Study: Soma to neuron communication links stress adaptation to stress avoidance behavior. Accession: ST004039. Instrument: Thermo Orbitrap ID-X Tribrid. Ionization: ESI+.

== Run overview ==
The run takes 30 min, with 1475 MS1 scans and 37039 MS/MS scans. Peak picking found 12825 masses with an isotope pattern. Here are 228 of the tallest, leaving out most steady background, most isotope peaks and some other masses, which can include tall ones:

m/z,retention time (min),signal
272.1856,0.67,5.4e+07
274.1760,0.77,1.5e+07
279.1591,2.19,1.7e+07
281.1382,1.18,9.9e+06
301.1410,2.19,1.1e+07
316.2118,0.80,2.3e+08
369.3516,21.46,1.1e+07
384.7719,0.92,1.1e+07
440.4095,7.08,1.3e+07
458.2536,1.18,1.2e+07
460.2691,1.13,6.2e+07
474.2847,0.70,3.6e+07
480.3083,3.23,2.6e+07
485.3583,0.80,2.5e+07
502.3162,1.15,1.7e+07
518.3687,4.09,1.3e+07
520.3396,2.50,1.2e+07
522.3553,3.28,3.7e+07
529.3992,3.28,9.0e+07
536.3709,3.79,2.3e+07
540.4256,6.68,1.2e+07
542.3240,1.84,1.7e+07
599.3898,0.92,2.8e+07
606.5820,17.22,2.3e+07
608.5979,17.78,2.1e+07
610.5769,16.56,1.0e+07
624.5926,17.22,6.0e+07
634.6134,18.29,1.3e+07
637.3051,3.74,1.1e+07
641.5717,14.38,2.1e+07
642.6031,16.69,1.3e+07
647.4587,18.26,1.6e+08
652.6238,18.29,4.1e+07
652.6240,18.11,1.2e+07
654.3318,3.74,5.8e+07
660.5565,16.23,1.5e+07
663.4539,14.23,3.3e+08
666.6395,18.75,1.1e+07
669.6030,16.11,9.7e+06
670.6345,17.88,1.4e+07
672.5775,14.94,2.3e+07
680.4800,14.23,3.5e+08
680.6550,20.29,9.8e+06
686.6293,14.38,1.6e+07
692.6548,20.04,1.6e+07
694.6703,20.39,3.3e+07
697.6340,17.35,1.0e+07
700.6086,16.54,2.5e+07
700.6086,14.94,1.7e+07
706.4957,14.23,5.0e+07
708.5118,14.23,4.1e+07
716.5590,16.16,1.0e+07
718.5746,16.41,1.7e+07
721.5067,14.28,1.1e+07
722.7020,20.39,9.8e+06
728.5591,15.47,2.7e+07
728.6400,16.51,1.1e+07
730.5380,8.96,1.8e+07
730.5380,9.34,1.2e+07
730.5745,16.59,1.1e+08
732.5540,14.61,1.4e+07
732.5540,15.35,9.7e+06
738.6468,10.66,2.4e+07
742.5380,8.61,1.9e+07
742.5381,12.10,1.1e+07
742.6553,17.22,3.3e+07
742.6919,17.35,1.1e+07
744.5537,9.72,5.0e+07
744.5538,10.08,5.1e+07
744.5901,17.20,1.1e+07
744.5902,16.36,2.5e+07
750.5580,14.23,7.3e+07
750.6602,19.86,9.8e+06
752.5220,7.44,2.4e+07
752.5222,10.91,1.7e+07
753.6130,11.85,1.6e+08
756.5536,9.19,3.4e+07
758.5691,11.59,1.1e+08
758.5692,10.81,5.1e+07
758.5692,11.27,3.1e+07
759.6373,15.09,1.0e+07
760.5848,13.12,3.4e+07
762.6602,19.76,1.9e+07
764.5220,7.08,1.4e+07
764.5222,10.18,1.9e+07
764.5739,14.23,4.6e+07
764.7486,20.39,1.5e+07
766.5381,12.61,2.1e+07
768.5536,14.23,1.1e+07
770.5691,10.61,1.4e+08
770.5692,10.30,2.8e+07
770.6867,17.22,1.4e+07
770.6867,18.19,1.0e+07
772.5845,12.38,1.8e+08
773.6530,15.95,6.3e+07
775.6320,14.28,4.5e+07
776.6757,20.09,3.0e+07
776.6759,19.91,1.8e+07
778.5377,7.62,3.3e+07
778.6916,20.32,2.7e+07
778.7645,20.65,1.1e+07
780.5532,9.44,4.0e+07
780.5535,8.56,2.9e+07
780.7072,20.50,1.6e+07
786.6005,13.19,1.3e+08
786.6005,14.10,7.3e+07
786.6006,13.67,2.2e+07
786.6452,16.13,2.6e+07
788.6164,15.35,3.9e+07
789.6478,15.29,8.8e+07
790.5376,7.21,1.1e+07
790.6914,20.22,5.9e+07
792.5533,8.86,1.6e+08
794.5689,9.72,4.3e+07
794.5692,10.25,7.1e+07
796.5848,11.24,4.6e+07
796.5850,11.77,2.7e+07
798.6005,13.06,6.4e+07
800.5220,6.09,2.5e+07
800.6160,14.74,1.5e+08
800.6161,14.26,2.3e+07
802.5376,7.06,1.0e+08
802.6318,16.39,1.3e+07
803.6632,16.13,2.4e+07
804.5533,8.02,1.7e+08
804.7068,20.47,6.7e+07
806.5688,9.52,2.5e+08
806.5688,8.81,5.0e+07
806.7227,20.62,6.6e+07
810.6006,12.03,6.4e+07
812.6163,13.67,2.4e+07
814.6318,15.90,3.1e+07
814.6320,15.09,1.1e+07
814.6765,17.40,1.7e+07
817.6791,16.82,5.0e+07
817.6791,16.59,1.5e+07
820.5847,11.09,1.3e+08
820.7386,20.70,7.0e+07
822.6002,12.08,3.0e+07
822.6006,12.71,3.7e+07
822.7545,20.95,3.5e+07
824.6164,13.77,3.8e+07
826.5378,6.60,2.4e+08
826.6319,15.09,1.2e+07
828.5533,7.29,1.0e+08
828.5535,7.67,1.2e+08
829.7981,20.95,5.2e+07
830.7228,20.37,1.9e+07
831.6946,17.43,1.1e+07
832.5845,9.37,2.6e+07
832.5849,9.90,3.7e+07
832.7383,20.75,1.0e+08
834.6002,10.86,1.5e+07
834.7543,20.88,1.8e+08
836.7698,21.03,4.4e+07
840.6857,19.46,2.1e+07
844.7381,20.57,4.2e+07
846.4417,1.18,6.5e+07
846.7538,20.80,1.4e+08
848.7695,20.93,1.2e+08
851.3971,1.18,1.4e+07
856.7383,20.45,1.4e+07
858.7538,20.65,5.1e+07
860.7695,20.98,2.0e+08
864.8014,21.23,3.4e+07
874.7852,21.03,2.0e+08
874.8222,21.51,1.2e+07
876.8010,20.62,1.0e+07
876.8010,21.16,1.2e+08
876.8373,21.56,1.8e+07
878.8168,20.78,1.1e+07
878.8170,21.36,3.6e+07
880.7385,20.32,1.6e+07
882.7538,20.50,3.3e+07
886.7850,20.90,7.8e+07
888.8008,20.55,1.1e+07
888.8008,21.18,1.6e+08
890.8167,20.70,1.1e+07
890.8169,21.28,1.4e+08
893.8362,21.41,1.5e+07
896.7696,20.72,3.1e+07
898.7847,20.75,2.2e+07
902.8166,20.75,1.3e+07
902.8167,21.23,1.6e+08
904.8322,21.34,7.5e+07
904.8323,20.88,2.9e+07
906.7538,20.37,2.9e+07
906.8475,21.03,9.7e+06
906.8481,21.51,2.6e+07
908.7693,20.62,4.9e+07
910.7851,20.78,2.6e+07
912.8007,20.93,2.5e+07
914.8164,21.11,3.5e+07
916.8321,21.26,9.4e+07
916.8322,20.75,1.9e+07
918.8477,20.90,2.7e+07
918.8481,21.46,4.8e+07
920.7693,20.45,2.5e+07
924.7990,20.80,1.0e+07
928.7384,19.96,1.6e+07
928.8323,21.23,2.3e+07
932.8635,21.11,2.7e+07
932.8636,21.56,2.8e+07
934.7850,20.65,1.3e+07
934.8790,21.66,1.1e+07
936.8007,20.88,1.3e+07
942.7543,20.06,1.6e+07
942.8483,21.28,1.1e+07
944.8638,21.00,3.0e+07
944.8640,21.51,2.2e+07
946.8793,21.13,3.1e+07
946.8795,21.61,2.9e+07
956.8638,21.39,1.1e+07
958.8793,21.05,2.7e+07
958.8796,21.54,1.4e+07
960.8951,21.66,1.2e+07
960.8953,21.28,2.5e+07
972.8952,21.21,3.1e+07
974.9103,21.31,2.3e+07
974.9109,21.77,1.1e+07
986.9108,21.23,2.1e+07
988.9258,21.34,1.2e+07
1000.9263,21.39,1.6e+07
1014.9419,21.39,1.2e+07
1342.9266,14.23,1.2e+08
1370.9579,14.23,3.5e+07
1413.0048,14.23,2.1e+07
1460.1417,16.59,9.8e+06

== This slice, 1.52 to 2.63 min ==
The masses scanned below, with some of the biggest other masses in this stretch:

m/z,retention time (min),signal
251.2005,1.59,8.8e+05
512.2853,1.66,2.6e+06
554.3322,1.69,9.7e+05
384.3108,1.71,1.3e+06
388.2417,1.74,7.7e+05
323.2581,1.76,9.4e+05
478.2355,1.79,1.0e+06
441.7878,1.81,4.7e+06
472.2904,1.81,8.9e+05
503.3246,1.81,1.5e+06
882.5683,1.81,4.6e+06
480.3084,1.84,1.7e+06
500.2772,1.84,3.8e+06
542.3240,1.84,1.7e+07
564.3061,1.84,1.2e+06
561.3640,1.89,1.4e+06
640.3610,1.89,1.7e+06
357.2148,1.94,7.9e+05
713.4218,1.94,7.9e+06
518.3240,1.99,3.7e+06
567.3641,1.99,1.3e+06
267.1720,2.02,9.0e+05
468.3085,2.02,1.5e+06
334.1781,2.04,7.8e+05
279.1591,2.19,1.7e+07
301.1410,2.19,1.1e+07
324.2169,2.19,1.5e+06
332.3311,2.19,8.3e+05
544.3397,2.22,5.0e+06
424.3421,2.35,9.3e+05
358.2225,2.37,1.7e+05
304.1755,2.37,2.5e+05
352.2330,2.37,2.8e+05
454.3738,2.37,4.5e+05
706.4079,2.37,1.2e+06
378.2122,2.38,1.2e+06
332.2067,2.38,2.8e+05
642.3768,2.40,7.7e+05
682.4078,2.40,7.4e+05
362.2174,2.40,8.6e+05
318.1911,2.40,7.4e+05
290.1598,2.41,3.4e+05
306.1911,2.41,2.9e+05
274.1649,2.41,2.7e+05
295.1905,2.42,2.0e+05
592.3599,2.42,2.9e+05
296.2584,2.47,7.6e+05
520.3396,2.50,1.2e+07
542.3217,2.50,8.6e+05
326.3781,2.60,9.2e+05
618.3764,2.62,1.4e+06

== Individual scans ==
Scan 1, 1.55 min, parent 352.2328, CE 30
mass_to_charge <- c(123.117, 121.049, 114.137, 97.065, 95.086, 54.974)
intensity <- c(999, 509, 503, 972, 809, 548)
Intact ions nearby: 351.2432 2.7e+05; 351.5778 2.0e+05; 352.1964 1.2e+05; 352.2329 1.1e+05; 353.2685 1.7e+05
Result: Ion formula C16H34NO7+; adduct and structure open. Another ion of the same compound would help confirm this.
Peak formulas, by exact mass:
  123.117: C9H15+
  121.049: C4H9O4+
  97.065: C6H9O+
  95.086: C7H11+

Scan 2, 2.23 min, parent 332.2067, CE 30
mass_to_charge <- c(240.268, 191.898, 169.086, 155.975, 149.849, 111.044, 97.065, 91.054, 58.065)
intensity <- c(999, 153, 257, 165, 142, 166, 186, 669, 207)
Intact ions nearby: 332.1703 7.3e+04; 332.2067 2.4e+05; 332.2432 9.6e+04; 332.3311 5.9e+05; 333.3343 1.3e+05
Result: Best ion formula, uncertain: C16H30NO6+. This scan alone may not settle the call. The spectrum may be mixed.
Peak formulas, by exact mass:
  169.086: C9H13O3+
  111.044: C6H7O2+
  97.065: C6H9O+
  91.054: C7H7+
  58.065: C3H8N+

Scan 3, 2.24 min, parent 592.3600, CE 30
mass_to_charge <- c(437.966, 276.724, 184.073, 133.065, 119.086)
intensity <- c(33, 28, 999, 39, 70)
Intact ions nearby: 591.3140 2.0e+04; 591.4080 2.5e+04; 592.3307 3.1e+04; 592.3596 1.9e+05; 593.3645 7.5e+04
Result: A weak lead: PS 23:0, C29H56NO10P, [M+H-H2O]+. This scan alone may not settle the call.
Peak formulas, by exact mass:
  184.073: C5H15NO4P+
  119.086: C9H11+

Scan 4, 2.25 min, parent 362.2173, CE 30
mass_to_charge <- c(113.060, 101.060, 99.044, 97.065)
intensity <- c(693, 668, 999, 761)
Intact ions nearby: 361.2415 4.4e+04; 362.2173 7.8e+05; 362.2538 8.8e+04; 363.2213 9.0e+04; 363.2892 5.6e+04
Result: C17H32NO7+; most likely C17H28O7 as [M+NH4]+. No structure assigned.
Candidates for C17H28O7 [M+NH4]+, with the chance of each:
  [6-oxo-6-(2-prop-2-enoyloxyethoxy)hexyl] 6-hydroxyhexanoate, C=CC(=O)OCCOC(=O)CCCCCOC(=O)CCCCCO (0.11)
  C=CC(=O)OCCCOC(C1COC(C)(C)O1)C1COC(C)(C)O1 (0.04)
  none of these (0.85)
Peak formulas, by exact mass:
  113.060: C6H9O2+
  101.060: C5H9O2+
  99.044: C5H7O2+
  97.065: C6H9O+

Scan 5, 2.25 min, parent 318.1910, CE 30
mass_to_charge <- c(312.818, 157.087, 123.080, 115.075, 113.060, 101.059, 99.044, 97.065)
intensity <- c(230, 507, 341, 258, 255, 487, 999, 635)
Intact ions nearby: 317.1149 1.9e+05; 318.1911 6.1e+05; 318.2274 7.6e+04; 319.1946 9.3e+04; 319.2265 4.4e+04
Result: Best ion formula, uncertain: C15H28NO6+.
Peak formulas, by exact mass:
  157.087: C8H13O3+
  123.080: C8H11O+
  115.075: C6H11O2+
  113.060: C6H9O2+
  101.059: C5H9O2+
  99.044: C5H7O2+
  97.065: C6H9O+

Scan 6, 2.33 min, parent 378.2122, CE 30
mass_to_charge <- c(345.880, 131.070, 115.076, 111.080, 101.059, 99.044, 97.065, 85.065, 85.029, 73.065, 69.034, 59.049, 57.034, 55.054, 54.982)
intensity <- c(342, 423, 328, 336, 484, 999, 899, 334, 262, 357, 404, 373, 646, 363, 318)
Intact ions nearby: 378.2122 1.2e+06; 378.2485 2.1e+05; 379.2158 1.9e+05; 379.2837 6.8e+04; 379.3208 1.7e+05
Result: Best ion formula, uncertain: C17H32NO8+.
Candidates for C17H28O8 [M+NH4]+, with the chance of each:
  C(OCC(COCC1CO1)(COCC1CO1)COCC1CO1)C1CO1 (0.17)
  none of these (0.83)
Peak formulas, by exact mass:
  131.070: C6H11O3+
  115.076: C6H11O2+
  111.080: C7H11O+
  101.059: C5H9O2+
  99.044: C5H7O2+
  97.065: C6H9O+
  85.065: C5H9O+
  85.029: C4H5O2+
  73.065: C4H9O+
  69.034: C4H5O+
  59.049: C3H7O+
  57.034: C3H5O+
  55.054: C4H7+

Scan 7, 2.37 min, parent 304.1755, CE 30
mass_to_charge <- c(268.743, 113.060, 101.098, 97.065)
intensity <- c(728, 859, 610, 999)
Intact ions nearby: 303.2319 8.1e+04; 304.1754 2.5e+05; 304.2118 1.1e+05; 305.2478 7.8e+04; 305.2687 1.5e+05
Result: Ion formula C14H26NO6+; adduct and structure open.
Candidates for C14H22O6 [M+NH4]+, with the chance of each:
  C=C(C)C(=O)OCCOCCOCCOC(=O)C(=C)C (0.45)
  none of these (0.55)
Peak formulas, by exact mass:
  113.060: C6H9O2+
  97.065: C6H9O+

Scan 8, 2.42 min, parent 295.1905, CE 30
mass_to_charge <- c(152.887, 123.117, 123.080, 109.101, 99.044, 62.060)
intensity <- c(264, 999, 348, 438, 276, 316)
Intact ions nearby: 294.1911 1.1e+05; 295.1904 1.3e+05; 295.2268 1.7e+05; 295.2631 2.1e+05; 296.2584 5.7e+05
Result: Best ion formula, uncertain: C17H27O4+. The spectrum may be mixed.
Peak formulas, by exact mass:
  123.117: C9H15+
  123.080: C8H11O+
  109.101: C8H13+
  99.044: C5H7O2+

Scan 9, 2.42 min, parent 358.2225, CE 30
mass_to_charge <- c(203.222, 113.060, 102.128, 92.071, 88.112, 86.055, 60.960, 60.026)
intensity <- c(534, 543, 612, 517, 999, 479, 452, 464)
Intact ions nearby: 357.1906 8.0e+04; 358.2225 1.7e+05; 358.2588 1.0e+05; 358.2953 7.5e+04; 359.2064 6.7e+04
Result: Best ion formula, uncertain: C18H32NO6+. Another ion of the same compound would help confirm this. The spectrum may be mixed.
Peak formulas, by exact mass:
  113.060: C6H9O2+
  102.128: C6H16N+
  92.071: C3H10NO2+
  88.112: C5H14N+

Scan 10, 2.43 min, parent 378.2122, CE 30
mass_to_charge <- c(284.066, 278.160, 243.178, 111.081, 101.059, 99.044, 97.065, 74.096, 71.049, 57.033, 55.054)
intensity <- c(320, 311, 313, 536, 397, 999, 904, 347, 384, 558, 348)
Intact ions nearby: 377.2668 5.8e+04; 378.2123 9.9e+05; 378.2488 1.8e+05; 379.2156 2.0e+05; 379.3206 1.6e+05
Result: Ion formula C17H32NO8+; adduct and structure open.
Peak formulas, by exact mass:
  111.081: C7H11O+
  101.059: C5H9O2+
  99.044: C5H7O2+
  97.065: C6H9O+
  71.049: C4H7O+
  57.033: C3H5O+
  55.054: C4H7+

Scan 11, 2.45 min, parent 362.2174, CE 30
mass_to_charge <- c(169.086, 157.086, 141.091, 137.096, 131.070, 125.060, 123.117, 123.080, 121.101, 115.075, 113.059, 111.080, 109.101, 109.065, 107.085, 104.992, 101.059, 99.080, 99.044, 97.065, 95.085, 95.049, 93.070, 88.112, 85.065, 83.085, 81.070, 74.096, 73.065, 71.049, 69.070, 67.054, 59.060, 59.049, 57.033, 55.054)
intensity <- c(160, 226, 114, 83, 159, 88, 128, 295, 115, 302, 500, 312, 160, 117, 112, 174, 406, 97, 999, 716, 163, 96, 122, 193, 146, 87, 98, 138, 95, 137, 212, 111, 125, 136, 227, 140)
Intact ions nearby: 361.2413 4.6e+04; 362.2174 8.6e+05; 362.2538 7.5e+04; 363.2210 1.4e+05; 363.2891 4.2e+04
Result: Ion formula C17H32NO7+; adduct and structure open.
Peak formulas, by exact mass:
  169.086: C9H13O3+
  157.086: C8H13O3+
  141.091: C8H13O2+
  137.096: C9H13O+
  131.070: C6H11O3+
  125.060: C7H9O2+
  123.117: C9H15+
  123.080: C8H11O+
  121.101: C9H13+
  115.075: C6H11O2+
  113.059: C6H9O2+
  111.080: C7H11O+
  109.101: C8H13+
  109.065: C7H9O+
  107.085: C8H11+
  101.059: C5H9O2+
  99.080: C6H11O+
  99.044: C5H7O2+
  97.065: C6H9O+
  95.085: C7H11+
  95.049: C6H7O+
  93.070: C7H9+
  85.065: C5H9O+
  83.085: C6H11+
  81.070: C6H9+
  73.065: C4H9O+
  71.049: C4H7O+
  69.070: C5H9+
  67.054: C5H7+
  59.049: C3H7O+
  57.033: C3H5O+
  55.054: C4H7+

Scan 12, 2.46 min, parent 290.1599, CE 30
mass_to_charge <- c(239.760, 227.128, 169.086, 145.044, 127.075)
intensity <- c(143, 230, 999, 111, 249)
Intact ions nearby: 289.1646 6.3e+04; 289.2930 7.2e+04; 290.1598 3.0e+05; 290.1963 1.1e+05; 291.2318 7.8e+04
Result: Ion formula C13H24NO6+; adduct and structure open.
Peak formulas, by exact mass:
  227.128: C12H19O4+ (loss of CH5NO2)
  169.086: C9H13O3+
  127.075: C7H11O2+

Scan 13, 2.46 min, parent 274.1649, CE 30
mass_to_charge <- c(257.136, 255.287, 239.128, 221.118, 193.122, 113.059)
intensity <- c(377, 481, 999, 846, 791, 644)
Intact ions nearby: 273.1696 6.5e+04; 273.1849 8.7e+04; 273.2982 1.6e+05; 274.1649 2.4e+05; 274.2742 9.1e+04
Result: C13H24NO5+; most likely C13H20O5 as [M+NH4]+. No structure assigned.
Peak formulas, by exact mass:
  239.128: C13H19O4+ (loss of H2O + NH3)
  221.118: C13H17O3+ (loss of 2 H2O + NH3)
  193.122: C12H17O2+
  113.059: C6H9O2+

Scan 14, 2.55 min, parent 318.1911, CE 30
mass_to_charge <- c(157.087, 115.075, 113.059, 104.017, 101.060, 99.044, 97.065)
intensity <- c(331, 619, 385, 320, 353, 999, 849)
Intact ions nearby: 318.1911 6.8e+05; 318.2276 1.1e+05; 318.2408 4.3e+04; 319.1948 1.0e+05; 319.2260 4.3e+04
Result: C15H28NO6+; most likely C15H24O6 as [M+NH4]+. No structure assigned.
Peak formulas, by exact mass:
  115.075: C6H11O2+
  113.059: C6H9O2+
  101.060: C5H9O2+
  99.044: C5H7O2+
  97.065: C6H9O+

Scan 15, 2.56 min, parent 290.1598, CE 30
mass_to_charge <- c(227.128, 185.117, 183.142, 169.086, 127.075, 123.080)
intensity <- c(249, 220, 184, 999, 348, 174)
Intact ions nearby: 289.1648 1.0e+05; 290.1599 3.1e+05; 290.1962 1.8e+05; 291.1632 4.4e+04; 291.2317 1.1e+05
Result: C13H24NO6+; most likely C13H20O6 as [M+NH4]+. No structure assigned.
Peak formulas, by exact mass:
  227.128: C12H19O4+ (loss of CH5NO2)
  185.117: C10H17O3+
  169.086: C9H13O3+
  127.075: C7H11O2+
  123.080: C8H11O+

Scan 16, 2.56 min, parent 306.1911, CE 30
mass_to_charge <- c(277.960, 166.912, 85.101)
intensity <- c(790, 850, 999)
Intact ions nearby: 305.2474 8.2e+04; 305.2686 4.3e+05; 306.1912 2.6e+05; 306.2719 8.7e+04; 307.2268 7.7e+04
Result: Best ion formula, uncertain: C14H28NO6+.

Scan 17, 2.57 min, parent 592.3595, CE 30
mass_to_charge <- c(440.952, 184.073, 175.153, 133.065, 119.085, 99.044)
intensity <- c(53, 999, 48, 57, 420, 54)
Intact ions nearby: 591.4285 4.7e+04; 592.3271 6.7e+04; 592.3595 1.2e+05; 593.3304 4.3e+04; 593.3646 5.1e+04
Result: Small ions: 119.085 C9H11+, 99.044 C5H7O2+. Formula candidates: C31H50N3O8+, score 0.22. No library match.

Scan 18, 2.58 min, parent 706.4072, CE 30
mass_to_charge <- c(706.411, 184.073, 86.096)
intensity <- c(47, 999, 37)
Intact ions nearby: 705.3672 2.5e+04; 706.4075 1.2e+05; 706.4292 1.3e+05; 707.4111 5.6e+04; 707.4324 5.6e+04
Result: Best ion formula, uncertain: C38H61NO9P+. Another ion of the same compound would help confirm this. The spectrum may be mixed.
Peak formulas, by exact mass:
  706.411: C38H61NO9P+ (precursor)
  184.073: C5H15NO4P+

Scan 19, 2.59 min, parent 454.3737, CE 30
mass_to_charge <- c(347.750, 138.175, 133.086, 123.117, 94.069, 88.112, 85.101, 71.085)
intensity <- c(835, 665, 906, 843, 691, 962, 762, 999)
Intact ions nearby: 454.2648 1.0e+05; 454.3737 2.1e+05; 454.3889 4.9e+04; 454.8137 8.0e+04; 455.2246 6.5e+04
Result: Best ion formula, uncertain: C23H52NO7+. This scan alone may not settle the call. The spectrum may be mixed.
Peak formulas, by exact mass:
  133.086: C6H13O3+
  123.117: C9H15+
  85.101: C6H13+
  71.085: C5H11+

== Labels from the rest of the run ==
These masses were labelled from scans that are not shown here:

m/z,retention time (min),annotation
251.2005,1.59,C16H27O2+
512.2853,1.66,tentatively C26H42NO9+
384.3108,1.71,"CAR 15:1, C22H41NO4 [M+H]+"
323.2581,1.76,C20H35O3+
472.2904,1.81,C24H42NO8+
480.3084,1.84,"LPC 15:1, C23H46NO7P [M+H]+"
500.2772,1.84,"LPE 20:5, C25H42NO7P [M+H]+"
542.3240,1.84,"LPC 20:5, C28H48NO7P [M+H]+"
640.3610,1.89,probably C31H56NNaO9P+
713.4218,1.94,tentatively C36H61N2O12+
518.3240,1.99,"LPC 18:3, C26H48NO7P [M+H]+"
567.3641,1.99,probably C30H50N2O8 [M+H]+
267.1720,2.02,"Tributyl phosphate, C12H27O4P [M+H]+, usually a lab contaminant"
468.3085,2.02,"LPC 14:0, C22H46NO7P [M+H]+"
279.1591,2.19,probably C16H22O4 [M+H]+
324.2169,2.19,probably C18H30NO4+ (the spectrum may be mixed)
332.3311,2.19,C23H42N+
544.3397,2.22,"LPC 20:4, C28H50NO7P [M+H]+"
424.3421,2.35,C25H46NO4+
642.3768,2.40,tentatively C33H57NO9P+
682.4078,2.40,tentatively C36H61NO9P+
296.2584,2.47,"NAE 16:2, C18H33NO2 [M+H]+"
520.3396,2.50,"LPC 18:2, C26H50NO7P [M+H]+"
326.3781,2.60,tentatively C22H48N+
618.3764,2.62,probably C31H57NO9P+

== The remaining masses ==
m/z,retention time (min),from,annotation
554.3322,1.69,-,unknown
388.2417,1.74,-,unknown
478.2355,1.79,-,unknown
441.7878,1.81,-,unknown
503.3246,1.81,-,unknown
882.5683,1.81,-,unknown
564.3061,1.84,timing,probably [M+Na]+ of the molecule that gives 542.3240 (LPC 20:5)
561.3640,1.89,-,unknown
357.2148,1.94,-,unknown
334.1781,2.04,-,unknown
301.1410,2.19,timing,probably [M+Na]+ of the molecule that gives 279.1591 (C16H22O4)
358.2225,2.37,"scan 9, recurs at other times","tentatively C18H32NO6+ (the spectrum may be mixed) (perhaps background, or a peak's tail)"
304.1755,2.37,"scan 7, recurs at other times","C14H26NO6+ (perhaps background, or a peak's tail)"
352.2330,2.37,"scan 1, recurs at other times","probably C16H34NO7+ (perhaps background, or a peak's tail)"
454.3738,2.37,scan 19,tentatively C23H52NO7+ (the spectrum may be mixed)
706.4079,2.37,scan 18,tentatively C38H61NO9P+ (the spectrum may be mixed)
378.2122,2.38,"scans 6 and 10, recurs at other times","tentatively C17H32NO8+ (perhaps background, or a peak's tail)"
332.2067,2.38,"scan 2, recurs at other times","tentatively C16H30NO6+ (the spectrum may be mixed) (perhaps background, or a peak's tail)"
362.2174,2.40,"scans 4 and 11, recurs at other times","probably C17H28O7 [M+NH4]+ (perhaps background, or a peak's tail)"
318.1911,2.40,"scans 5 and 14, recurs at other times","probably C15H24O6 [M+NH4]+ (perhaps background, or a peak's tail)"
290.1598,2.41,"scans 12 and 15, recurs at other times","probably C13H20O6 [M+NH4]+ (perhaps background, or a peak's tail)"
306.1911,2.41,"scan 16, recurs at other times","tentatively C14H28NO6+ (perhaps background, or a peak's tail)"
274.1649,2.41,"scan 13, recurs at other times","probably C13H20O5 [M+NH4]+ (perhaps background, or a peak's tail)"
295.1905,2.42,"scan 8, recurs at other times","tentatively C17H27O4+ (the spectrum may be mixed) (perhaps background, or a peak's tail)"
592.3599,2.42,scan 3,"tentatively PS 23:0, C29H56NO10P [M+H-H2O]+"
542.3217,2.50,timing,probably [M+Na]+ of the molecule that gives 520.3396 (LPC 18:2)

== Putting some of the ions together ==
- At 1.84 min, 2 masses probably come from one molecule, LPC 20:5 (C28H48NO7P): 542.3240 [M+H]+ and 564.3061 [M+Na]+.
- At 2.19 min, 2 masses probably come from one molecule, C16H22O4: 279.1591 [M+H]+ and 301.1410 [M+Na]+.
- At 2.50 min, 2 masses probably come from one molecule, LPC 18:2 (C26H50NO7P): 520.3396 [M+H]+ and 542.3217 [M+Na]+.